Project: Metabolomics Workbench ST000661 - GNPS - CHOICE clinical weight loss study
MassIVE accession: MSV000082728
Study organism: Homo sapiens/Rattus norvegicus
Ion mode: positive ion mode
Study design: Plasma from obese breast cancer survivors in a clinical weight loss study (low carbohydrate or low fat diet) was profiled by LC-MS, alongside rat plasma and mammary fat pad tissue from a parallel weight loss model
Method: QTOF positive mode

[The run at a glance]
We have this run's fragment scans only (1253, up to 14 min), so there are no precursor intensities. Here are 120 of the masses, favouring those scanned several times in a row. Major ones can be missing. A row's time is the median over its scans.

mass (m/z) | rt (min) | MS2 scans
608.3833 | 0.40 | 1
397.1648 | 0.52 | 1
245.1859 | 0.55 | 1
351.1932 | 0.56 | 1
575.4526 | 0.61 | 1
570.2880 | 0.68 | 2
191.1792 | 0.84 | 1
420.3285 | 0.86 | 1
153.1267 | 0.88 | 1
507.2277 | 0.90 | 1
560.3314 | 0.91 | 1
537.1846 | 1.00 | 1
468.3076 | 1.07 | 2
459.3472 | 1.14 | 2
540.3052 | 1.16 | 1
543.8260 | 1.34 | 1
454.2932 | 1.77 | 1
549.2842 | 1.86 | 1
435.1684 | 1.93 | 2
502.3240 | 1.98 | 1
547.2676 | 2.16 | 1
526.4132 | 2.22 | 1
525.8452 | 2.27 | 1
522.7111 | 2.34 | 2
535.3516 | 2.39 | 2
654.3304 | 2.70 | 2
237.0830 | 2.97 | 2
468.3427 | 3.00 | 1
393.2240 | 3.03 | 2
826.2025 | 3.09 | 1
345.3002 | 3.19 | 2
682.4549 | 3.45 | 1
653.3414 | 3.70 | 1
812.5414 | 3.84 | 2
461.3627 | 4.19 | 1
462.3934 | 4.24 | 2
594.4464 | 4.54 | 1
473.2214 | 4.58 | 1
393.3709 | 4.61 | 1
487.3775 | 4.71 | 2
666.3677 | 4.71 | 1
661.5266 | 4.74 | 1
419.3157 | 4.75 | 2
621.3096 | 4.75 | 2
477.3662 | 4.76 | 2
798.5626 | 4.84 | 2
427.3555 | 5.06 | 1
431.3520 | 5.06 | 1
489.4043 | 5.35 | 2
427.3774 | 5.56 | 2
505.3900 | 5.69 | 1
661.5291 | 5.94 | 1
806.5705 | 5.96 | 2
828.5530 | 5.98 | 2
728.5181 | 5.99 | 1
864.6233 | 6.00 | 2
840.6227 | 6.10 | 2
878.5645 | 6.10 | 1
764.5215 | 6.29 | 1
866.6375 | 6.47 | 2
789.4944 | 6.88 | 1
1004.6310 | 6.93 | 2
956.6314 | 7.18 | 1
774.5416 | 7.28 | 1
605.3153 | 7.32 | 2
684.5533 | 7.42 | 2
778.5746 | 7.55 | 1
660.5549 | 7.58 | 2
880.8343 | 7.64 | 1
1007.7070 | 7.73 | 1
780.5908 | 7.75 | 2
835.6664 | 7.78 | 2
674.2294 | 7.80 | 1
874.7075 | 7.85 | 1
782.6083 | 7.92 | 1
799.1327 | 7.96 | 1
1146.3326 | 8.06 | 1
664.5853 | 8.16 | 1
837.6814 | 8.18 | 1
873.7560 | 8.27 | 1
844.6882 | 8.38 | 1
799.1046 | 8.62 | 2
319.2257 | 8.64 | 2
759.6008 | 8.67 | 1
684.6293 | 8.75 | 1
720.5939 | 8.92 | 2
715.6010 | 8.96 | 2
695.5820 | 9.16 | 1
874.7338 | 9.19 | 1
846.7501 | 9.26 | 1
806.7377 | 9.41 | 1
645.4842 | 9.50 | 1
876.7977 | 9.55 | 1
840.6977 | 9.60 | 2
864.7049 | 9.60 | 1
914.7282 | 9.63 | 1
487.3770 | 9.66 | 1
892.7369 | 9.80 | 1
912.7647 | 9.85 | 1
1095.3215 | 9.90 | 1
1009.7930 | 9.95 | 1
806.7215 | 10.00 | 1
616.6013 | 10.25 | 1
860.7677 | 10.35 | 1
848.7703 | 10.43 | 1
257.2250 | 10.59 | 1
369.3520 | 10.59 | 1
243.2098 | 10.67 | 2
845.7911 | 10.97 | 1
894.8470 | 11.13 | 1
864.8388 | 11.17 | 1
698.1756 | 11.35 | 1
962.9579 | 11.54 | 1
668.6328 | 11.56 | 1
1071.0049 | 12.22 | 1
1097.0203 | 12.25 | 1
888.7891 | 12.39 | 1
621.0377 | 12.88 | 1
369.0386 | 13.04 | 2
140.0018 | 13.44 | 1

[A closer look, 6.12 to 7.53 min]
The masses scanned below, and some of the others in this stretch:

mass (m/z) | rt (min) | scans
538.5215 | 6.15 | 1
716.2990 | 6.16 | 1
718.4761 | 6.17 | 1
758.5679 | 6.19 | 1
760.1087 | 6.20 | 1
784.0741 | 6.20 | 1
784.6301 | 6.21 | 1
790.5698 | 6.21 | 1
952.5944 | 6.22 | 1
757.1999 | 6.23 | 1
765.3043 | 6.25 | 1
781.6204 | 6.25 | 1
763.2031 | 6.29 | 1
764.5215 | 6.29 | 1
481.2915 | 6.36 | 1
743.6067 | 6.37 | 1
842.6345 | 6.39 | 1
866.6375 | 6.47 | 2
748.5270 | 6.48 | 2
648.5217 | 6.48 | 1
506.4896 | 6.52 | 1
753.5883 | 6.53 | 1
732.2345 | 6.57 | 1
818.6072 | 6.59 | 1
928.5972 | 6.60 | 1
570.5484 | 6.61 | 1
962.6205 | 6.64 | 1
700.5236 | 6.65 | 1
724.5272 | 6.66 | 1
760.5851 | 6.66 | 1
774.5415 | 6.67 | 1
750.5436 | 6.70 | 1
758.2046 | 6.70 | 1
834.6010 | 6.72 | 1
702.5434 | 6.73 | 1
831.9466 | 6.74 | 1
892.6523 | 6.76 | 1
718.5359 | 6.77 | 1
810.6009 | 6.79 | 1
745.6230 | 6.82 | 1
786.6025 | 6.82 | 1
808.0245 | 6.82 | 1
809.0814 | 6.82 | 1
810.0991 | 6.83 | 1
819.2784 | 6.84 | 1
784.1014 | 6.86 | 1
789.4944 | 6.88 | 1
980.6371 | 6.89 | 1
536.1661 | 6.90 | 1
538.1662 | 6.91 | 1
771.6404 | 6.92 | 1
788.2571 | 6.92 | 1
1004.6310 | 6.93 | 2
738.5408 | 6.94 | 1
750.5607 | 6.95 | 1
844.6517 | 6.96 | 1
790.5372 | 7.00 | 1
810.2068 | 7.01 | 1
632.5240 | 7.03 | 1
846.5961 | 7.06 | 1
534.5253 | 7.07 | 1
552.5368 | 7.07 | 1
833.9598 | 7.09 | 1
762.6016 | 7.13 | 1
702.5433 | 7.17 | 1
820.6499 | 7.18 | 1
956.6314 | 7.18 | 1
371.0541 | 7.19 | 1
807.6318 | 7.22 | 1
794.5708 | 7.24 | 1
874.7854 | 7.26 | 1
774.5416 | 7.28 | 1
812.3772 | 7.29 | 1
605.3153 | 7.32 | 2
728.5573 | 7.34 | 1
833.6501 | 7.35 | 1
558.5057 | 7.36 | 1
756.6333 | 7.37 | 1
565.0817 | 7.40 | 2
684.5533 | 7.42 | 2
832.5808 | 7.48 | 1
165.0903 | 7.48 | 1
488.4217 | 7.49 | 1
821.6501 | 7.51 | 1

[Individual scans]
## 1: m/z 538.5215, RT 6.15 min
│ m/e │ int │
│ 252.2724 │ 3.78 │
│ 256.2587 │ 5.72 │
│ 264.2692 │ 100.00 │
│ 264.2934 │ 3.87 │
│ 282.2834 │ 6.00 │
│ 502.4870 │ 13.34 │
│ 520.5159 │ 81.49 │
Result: Cer 18:1;O2/16:0, C34H67NO3, [M+H]+ (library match). Compound class: ceramide.
Assigned peaks:
  264.2692 = C18H34N+

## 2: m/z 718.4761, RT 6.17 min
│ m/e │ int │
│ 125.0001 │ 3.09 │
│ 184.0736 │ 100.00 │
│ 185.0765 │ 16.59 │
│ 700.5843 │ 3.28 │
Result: Level 4: C41H69NO7P+.
Assigned peaks:
  184.0736 = C5H15NO4P+

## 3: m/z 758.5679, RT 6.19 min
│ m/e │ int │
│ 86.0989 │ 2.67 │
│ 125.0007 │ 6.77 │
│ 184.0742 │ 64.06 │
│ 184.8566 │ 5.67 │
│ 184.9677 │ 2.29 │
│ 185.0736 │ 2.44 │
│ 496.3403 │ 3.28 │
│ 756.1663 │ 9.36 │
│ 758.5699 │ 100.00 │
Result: [M+H]+ of PC 34:2, C42H80NO8P (rule-based lipid annotation).
Assigned peaks:
  758.5699 = C42H81NO8P+ precursor
  496.3403 = C24H51NO7P+
  184.0742 = C5H15NO4P+
  125.0007 = C2H6O4P+

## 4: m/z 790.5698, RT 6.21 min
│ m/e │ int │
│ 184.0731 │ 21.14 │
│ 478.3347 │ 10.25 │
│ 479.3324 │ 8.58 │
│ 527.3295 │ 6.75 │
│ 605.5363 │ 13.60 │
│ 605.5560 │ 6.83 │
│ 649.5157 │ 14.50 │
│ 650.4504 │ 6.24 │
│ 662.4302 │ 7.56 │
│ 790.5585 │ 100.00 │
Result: [M+H]+ of PC O-38:7, C46H80NO7P (rule-based lipid annotation).
Assigned peaks:
  662.4302 = C38H63O7P+•
  605.5560 = C42H71NO+•
  184.0731 = C5H15NO4P+

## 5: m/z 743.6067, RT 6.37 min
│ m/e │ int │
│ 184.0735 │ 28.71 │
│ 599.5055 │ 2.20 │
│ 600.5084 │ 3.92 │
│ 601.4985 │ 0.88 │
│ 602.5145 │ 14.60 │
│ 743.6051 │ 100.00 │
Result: Level 3: SM 37:2;O2 | C42H83N2O6P | [M+H]+.
Assigned peaks:
  743.6051 = C42H84N2O6P+ precursor
  184.0735 = C5H15NO4P+

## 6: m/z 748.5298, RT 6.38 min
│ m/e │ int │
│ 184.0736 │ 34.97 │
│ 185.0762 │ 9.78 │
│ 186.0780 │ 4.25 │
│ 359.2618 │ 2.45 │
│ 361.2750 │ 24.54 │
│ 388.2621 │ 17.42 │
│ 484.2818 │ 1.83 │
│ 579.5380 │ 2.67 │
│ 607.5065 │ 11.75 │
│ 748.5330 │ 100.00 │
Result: The ion is C43H75NO7P+. Likely class: Glycerophospholipids.
Assigned peaks:
  748.5330 = C43H75NO7P+ precursor
  484.2818 = C25H43NO6P+
  361.2750 = C23H37O3+
  184.0736 = C5H15NO4P+

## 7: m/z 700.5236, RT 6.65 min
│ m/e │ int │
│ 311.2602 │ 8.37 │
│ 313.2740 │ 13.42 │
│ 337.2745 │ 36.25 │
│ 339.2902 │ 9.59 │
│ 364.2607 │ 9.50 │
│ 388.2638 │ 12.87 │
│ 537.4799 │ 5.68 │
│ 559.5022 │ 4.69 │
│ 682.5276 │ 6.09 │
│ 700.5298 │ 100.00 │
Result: Tentative: PE O-34:3 (C39H74NO7P, [M+H]+). Belongs to ether phosphatidylethanolamine.
Assigned peaks:
  700.5298 = C39H75NO7P+ precursor
  364.2607 = C18H39NO4P+
  337.2745 = C21H37O3+
  313.2740 = C19H37O3+

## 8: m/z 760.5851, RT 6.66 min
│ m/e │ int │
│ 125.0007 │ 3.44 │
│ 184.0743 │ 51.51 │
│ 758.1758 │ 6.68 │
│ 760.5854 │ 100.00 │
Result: Fragments are those of a phosphatidylcholine. Mass fits PC 34:1, C42H82NO8P, as [M+H]+.
Assigned peaks:
  760.5854 = C42H83NO8P+ precursor
  184.0743 = C5H15NO4P+
  125.0007 = C2H6O4P+

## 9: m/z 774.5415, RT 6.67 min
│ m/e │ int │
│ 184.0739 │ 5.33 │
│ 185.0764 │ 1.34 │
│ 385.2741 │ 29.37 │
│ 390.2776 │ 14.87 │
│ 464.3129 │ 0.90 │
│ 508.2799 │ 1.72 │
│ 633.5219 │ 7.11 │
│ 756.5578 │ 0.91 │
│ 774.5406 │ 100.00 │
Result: The ion is C45H77NO7P+. Likely class: Glycerophospholipids.
Assigned peaks:
  774.5406 = C45H77NO7P+ precursor
  508.2799 = C27H43NO6P+
  385.2741 = C25H37O3+
  184.0739 = C5H15NO4P+

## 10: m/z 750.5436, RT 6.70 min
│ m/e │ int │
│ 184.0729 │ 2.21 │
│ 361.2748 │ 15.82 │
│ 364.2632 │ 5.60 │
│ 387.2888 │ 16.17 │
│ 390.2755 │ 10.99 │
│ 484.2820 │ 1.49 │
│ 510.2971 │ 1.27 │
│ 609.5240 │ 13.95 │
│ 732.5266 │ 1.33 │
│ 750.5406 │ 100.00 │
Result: The ion is C43H77NO7P+. Likely class: Glycerophospholipids.
Assigned peaks:
  750.5406 = C43H77NO7P+ precursor
  609.5240 = C41H69O3+
  510.2971 = C27H45NO6P+
  484.2820 = C25H43NO6P+
  390.2755 = C20H41NO4P+
  387.2888 = C25H39O3+
  361.2748 = C23H37O3+
  184.0729 = C5H15NO4P+

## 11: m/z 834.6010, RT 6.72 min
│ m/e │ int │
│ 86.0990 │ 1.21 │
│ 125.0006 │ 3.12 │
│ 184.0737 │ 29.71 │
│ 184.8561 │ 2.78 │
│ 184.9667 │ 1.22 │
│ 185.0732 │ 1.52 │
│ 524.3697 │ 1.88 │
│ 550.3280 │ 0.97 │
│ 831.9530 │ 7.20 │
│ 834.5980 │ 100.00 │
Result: Lipid: PC 40:6 (C48H84NO8P, [M+H]+).
Assigned peaks:
  834.5980 = C48H85NO8P+ precursor
  524.3697 = C26H55NO7P+
  184.0737 = C5H15NO4P+
  125.0006 = C2H6O4P+

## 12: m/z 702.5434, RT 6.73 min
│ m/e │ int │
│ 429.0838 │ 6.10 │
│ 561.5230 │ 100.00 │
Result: Best ion formula, uncertain: C39H77NO7P+. Likely class: Glycerophospholipids.
Assigned peaks:
  561.5230 = C37H69O3+

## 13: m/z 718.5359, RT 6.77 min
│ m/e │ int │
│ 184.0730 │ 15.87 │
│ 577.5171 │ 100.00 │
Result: The ion is C39H77NO8P+. Likely class: Glycerophospholipids.
Assigned peaks:
  577.5171 = C37H69O4+
  184.0730 = C5H15NO4P+

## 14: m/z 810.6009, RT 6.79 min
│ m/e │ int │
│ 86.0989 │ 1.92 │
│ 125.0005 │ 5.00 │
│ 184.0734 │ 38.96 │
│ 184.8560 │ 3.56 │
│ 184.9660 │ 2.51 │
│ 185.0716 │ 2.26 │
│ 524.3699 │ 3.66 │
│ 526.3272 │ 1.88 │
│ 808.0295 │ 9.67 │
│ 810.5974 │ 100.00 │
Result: [M+H]+ of PC 38:4, C46H84NO8P (rule-based lipid annotation).
Assigned peaks:
  810.5974 = C46H85NO8P+ precursor
  526.3272 = C28H49NO6P+
  524.3699 = C26H55NO7P+
  184.0734 = C5H15NO4P+
  125.0005 = C2H6O4P+

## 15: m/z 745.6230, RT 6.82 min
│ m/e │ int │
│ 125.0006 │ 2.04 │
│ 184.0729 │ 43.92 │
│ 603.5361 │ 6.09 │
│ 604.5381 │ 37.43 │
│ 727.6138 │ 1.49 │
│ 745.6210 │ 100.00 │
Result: Level 3: SM 37:1;O2 | C42H85N2O6P | [M+H]+.
Assigned peaks:
  745.6210 = C42H86N2O6P+ precursor
  184.0729 = C5H15NO4P+
  125.0006 = C2H6O4P+

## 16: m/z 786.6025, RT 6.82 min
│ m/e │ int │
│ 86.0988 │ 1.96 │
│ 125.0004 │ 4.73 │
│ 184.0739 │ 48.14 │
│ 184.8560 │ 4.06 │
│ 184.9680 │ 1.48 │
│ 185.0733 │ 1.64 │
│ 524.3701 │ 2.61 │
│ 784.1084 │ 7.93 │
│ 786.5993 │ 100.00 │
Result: Lipid: PC 36:2 (C44H84NO8P, [M+H]+).
Assigned peaks:
  786.5993 = C44H85NO8P+ precursor
  524.3701 = C26H55NO7P+
  184.0739 = C5H15NO4P+
  125.0004 = C2H6O4P+

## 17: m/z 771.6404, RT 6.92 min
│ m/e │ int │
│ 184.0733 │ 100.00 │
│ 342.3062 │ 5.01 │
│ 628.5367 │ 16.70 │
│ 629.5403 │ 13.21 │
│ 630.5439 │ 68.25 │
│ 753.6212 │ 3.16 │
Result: [M+H]+ of SM 39:2;O2, C44H87N2O6P (rule-based lipid annotation).
Assigned peaks:
  184.0733 = C5H15NO4P+

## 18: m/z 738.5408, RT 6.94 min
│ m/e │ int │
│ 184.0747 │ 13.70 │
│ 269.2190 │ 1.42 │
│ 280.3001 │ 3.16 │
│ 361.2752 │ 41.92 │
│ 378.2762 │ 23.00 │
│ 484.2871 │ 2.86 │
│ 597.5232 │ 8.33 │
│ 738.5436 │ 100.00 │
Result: The ion is C42H77NO7P+. Likely class: Glycerophospholipids.
Assigned peaks:
  738.5436 = C42H77NO7P+ precursor
  597.5232 = C40H69O3+
  378.2762 = C19H41NO4P+
  361.2752 = C23H37O3+
  280.3001 = C19H38N+
  184.0747 = C12H10NO+

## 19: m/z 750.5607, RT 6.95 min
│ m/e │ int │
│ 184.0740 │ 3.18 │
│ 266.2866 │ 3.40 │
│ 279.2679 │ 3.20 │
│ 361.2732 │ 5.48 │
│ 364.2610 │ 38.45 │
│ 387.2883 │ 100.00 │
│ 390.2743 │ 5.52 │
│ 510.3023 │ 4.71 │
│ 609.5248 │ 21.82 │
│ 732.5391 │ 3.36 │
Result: Best ion formula, uncertain: C40H81NO9P+.
Assigned peaks:
  387.2883 = C25H39O3+
  364.2610 = C18H39NO4P+
  361.2732 = C23H37O3+

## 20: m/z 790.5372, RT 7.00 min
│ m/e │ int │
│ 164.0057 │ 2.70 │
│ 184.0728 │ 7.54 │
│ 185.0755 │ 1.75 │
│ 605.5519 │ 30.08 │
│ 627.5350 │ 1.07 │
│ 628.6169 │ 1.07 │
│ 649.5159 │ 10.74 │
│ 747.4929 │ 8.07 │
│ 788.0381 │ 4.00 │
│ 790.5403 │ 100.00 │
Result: Best ion formula, uncertain: C45H77NO8P+. A better scan would help confirm this.
Assigned peaks:
  790.5403 = C45H77NO8P+ precursor
  747.4929 = C43H72O8P+ loss of C2H5N
  605.5519 = C39H73O4+
  184.0728 = C5H15NO4P+

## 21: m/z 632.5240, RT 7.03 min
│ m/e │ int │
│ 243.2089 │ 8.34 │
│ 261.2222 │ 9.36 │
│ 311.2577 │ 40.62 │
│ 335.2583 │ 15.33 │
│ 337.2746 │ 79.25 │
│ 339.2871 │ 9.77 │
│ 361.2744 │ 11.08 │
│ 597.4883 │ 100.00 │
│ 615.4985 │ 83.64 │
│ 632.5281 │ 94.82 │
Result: diacylglycerol; DG 36:5; C39H66O5; [M+NH4]+.
Assigned peaks:
  632.5281 = C39H70NO5+ precursor
  615.4985 = C39H67O5+ loss of NH3
  597.4883 = C39H65O4+ loss of H2O + NH3
  361.2744 = C23H37O3+
  337.2746 = C21H37O3+
  335.2583 = C21H35O3+
  311.2577 = C19H35O3+
  261.2222 = C18H29O+

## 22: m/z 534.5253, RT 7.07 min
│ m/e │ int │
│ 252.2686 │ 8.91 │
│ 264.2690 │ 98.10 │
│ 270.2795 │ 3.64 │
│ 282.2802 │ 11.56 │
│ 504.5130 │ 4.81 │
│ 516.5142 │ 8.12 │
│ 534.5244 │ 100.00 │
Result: The ion is C35H68NO2+. Likely class: Sphingolipids.
Assigned peaks:
  534.5244 = C35H68NO2+ precursor
  516.5142 = C35H66NO+ loss of H2O
  504.5130 = C34H66NO+ loss of CH2O
  282.2802 = C18H36NO+
  264.2690 = C18H34N+
  252.2686 = C17H34N+

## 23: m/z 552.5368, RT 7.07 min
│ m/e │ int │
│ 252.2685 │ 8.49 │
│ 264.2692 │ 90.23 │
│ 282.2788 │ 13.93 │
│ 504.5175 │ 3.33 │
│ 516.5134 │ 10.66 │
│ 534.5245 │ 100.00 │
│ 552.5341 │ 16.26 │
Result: Cer 18:1;O2/17:0, C35H69NO3, [M+H]+; ceramide by its class-specific fragments.
Assigned peaks:
  552.5341 = C35H70NO3+ precursor
  534.5245 = C35H68NO2+ loss of H2O
  516.5134 = C35H66NO+ loss of 2 H2O
  282.2788 = C18H36NO+
  264.2692 = C18H34N+
  252.2685 = C17H34N+

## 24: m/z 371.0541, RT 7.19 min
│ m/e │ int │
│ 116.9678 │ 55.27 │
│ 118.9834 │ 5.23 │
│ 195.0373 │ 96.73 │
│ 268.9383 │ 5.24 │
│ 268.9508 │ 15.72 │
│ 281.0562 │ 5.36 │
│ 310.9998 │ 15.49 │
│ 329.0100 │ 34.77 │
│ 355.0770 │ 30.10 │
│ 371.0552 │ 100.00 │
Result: Likely metal adduct ion.

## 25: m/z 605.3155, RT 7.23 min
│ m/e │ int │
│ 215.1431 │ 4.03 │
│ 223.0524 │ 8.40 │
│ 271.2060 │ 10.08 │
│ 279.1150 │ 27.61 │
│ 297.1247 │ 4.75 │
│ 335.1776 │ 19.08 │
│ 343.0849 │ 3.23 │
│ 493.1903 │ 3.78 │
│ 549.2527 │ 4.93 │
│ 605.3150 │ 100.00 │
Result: C33H50O6P2, [M+H]+: Bis (2,4-di-tert-butylphenyl) pentaerythritol diphosphite or an isomer (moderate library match). CC(C)(C)c1ccc(OP2OCC3(CO2)COP(Oc2ccc(C(C)(C)C)cc2C(C)(C)C)OC3)c(C(C)(C)C)c1.
Assigned peaks:
  605.3150 = C33H51O6P2+ precursor
  335.1776 = C19H28O3P+
  279.1150 = C15H20O3P+
  271.2060 = C19H27O+
  223.0524 = C11H12O3P+
  215.1431 = C15H19O+

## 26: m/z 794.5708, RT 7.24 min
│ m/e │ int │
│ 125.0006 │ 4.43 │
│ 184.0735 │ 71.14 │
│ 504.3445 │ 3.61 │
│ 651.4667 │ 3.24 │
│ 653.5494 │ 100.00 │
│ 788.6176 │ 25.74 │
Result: The ion is C45H81NO8P+.

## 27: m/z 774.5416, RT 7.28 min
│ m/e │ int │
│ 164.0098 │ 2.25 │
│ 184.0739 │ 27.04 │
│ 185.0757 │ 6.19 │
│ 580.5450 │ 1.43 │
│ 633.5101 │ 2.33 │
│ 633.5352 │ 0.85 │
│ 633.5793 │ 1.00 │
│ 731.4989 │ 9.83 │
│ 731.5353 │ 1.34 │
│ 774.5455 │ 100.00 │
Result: Best ion formula, uncertain: C43H78NNaO7P+. Likely class: Glycerophospholipids. A better scan would help confirm this.
Assigned peaks:
  774.5455 = C43H78NNaO7P+ precursor
  731.5353 = C42H77NaO6P+ loss of HNCO
  731.4989 = C41H73NaO7P+ loss of C2H5N

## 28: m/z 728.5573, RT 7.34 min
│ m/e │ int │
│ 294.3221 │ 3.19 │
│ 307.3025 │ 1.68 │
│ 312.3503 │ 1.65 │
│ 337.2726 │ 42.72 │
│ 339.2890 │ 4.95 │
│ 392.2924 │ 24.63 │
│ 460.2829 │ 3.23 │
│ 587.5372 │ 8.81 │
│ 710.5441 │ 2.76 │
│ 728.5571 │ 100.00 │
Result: A weak lead: PE O-36:3, C41H78NO7P, [M+H]+.
Assigned peaks:
  728.5571 = C41H79NO7P+ precursor
  710.5441 = C41H77NO6P+ loss of H2O
  587.5372 = C39H71O3+
  460.2829 = C23H43NO6P+
  392.2924 = C20H43NO4P+
  339.2890 = C21H39O3+
  337.2726 = C21H37O3+

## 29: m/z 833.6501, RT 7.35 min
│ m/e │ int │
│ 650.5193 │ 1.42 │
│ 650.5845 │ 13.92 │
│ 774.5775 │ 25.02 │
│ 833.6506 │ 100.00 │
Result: Likely the lipid SM 42:3;O2 (C47H91N2O6P, [M+Na]+).
Assigned peaks:
  833.6506 = C47H91N2NaO6P+ precursor
  774.5775 = C44H82NNaO6P+ loss of C3H9N

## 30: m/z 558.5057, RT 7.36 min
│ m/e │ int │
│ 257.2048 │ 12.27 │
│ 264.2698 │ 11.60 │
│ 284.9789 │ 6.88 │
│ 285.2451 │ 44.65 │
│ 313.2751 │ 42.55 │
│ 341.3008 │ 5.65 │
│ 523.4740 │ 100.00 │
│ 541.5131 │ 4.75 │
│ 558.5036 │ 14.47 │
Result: The ion is C33H68NO5+. Likely class: Glycerolipids.
Assigned peaks:
  558.5036 = C33H68NO5+ precursor
  523.4740 = C33H63O4+ loss of H2O + NH3
  313.2751 = C19H37O3+
  285.2451 = C20H31N+•
  264.2698 = C18H34N+

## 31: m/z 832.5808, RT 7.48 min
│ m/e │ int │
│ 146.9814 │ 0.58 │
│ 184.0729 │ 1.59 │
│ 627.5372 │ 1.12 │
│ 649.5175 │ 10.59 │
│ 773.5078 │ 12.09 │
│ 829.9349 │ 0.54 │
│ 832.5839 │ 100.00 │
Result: Likely formula C46H84NO8P ([M+Na]+, ion C46H84NNaO8P+). Likely class: Glycerophospholipids.
Assigned peaks:
  832.5839 = C46H84NNaO8P+ precursor
  773.5078 = C43H75NaO8P+ loss of C3H9N
  627.5372 = C41H71O4+
  146.9814 = C2H5NaO4P+

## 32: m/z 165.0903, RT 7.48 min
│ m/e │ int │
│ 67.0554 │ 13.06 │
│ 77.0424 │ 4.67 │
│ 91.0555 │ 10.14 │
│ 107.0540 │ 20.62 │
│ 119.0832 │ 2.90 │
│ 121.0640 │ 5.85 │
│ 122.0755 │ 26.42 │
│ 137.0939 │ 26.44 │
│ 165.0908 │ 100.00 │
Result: The ion is C10H13O2+. A better scan would help confirm this.

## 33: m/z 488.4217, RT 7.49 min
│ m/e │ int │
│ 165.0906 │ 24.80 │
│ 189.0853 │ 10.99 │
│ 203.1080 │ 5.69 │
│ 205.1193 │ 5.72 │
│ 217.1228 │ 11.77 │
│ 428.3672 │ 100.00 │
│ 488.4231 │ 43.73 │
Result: Tentative formulas, best first: C30H54N3O2+ 0.25. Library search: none.

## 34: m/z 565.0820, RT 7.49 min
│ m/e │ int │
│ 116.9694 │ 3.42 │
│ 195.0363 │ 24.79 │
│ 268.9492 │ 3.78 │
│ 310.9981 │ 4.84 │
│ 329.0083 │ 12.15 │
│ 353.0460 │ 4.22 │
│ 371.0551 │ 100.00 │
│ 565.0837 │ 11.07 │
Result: Tentative formulas, best first: C16H27N2O16P2+ 0.35. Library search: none.

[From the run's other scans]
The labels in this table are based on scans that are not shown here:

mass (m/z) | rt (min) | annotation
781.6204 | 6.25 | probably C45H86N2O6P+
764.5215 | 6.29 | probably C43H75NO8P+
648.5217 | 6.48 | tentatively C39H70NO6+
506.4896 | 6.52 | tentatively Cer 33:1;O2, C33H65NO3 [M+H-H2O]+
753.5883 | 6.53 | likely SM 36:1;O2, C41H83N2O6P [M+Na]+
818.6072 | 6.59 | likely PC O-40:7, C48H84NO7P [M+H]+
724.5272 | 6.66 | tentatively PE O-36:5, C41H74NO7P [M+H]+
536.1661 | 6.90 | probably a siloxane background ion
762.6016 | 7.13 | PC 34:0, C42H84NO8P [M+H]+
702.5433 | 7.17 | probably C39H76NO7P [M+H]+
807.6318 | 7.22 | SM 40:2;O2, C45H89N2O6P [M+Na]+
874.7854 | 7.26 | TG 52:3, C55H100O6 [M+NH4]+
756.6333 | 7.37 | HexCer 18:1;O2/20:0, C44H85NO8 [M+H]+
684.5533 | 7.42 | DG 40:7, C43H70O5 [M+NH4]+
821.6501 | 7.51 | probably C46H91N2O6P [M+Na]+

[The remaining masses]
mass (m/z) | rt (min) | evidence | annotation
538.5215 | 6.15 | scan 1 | putatively Cer 18:1;O2/16:0, C34H67NO3 [M+H]+
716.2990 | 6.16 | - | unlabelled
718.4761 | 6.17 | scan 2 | C41H69NO7P+
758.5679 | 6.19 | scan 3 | PC 34:2, C42H80NO8P [M+H]+
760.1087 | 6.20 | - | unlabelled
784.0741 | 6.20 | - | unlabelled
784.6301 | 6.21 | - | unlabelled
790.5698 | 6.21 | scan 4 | PC O-38:7, C46H80NO7P [M+H]+
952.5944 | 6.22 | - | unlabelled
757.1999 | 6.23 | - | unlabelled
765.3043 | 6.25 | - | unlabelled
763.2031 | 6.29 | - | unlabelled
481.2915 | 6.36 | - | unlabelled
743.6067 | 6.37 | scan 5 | SM 37:2;O2, C42H83N2O6P [M+H]+
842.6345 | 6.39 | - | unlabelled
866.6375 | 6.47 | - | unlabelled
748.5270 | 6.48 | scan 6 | C43H75NO7P+
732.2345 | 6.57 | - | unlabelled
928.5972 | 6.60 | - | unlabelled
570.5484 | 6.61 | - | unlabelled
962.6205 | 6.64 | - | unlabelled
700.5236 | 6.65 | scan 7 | tentatively PE O-34:3 or an isomer, C39H74NO7P [M+H]+
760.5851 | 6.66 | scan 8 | PC 34:1, C42H82NO8P [M+H]+
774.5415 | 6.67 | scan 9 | C45H77NO7P+
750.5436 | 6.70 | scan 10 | C43H77NO7P+
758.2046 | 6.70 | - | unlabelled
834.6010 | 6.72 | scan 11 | PC 40:6, C48H84NO8P [M+H]+
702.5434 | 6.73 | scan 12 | tentatively C39H77NO7P+
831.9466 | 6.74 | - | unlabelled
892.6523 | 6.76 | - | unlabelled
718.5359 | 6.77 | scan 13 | C39H77NO8P+
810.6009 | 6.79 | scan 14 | PC 38:4, C46H84NO8P [M+H]+
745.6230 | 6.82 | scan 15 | SM 37:1;O2, C42H85N2O6P [M+H]+
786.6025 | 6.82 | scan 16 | PC 36:2, C44H84NO8P [M+H]+
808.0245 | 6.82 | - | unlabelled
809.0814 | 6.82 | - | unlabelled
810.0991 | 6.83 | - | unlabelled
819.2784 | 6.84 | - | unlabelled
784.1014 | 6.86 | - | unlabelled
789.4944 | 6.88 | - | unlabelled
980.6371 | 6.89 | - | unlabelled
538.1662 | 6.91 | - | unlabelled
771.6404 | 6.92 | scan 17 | SM 39:2;O2, C44H87N2O6P [M+H]+
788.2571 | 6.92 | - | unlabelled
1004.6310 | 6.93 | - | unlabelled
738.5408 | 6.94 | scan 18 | C42H77NO7P+
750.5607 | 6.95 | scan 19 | tentatively C40H81NO9P+
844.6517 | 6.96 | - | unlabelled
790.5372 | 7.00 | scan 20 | tentatively C45H77NO8P+
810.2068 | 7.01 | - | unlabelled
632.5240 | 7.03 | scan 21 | DG 36:5, C39H66O5 [M+NH4]+
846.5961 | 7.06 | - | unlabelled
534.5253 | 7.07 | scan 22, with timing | probably [M+H-H2O]+ of the molecule that gives 552.5368 (Cer 18:1;O2/17:0)
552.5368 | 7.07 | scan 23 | Cer 18:1;O2/17:0, C35H69NO3 [M+H]+
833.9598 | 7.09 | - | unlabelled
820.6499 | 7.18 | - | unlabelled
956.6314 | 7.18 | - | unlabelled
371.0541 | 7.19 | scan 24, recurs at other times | probably a metal adduct ion (perhaps background, or a peak's tail)
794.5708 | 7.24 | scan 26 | probably C45H81NO8P+
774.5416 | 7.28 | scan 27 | tentatively C43H78NNaO7P+
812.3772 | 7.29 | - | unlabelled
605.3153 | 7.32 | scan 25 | tentatively Bis (2,4-di-tert-butylphenyl) pentaerythritol diphosphite or an isomer, C33H50O6P2 [M+H]+, usually a lab contaminant
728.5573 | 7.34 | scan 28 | tentatively PE O-36:3, C41H78NO7P [M+H]+
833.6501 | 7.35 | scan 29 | likely SM 42:3;O2, C47H91N2O6P [M+Na]+
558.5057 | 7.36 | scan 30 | C33H68NO5+
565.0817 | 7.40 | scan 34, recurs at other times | unlabelled (perhaps background, or a peak's tail)
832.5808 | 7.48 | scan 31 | probably C46H84NO8P [M+Na]+
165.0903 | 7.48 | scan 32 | probably C10H13O2+
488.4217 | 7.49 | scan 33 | unlabelled

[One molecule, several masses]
- At 7.07 min, 2 masses probably come from one molecule, Cer 18:1;O2/17:0 (C35H69NO3): 552.5368 [M+H]+ and 534.5253 [M+H-H2O]+.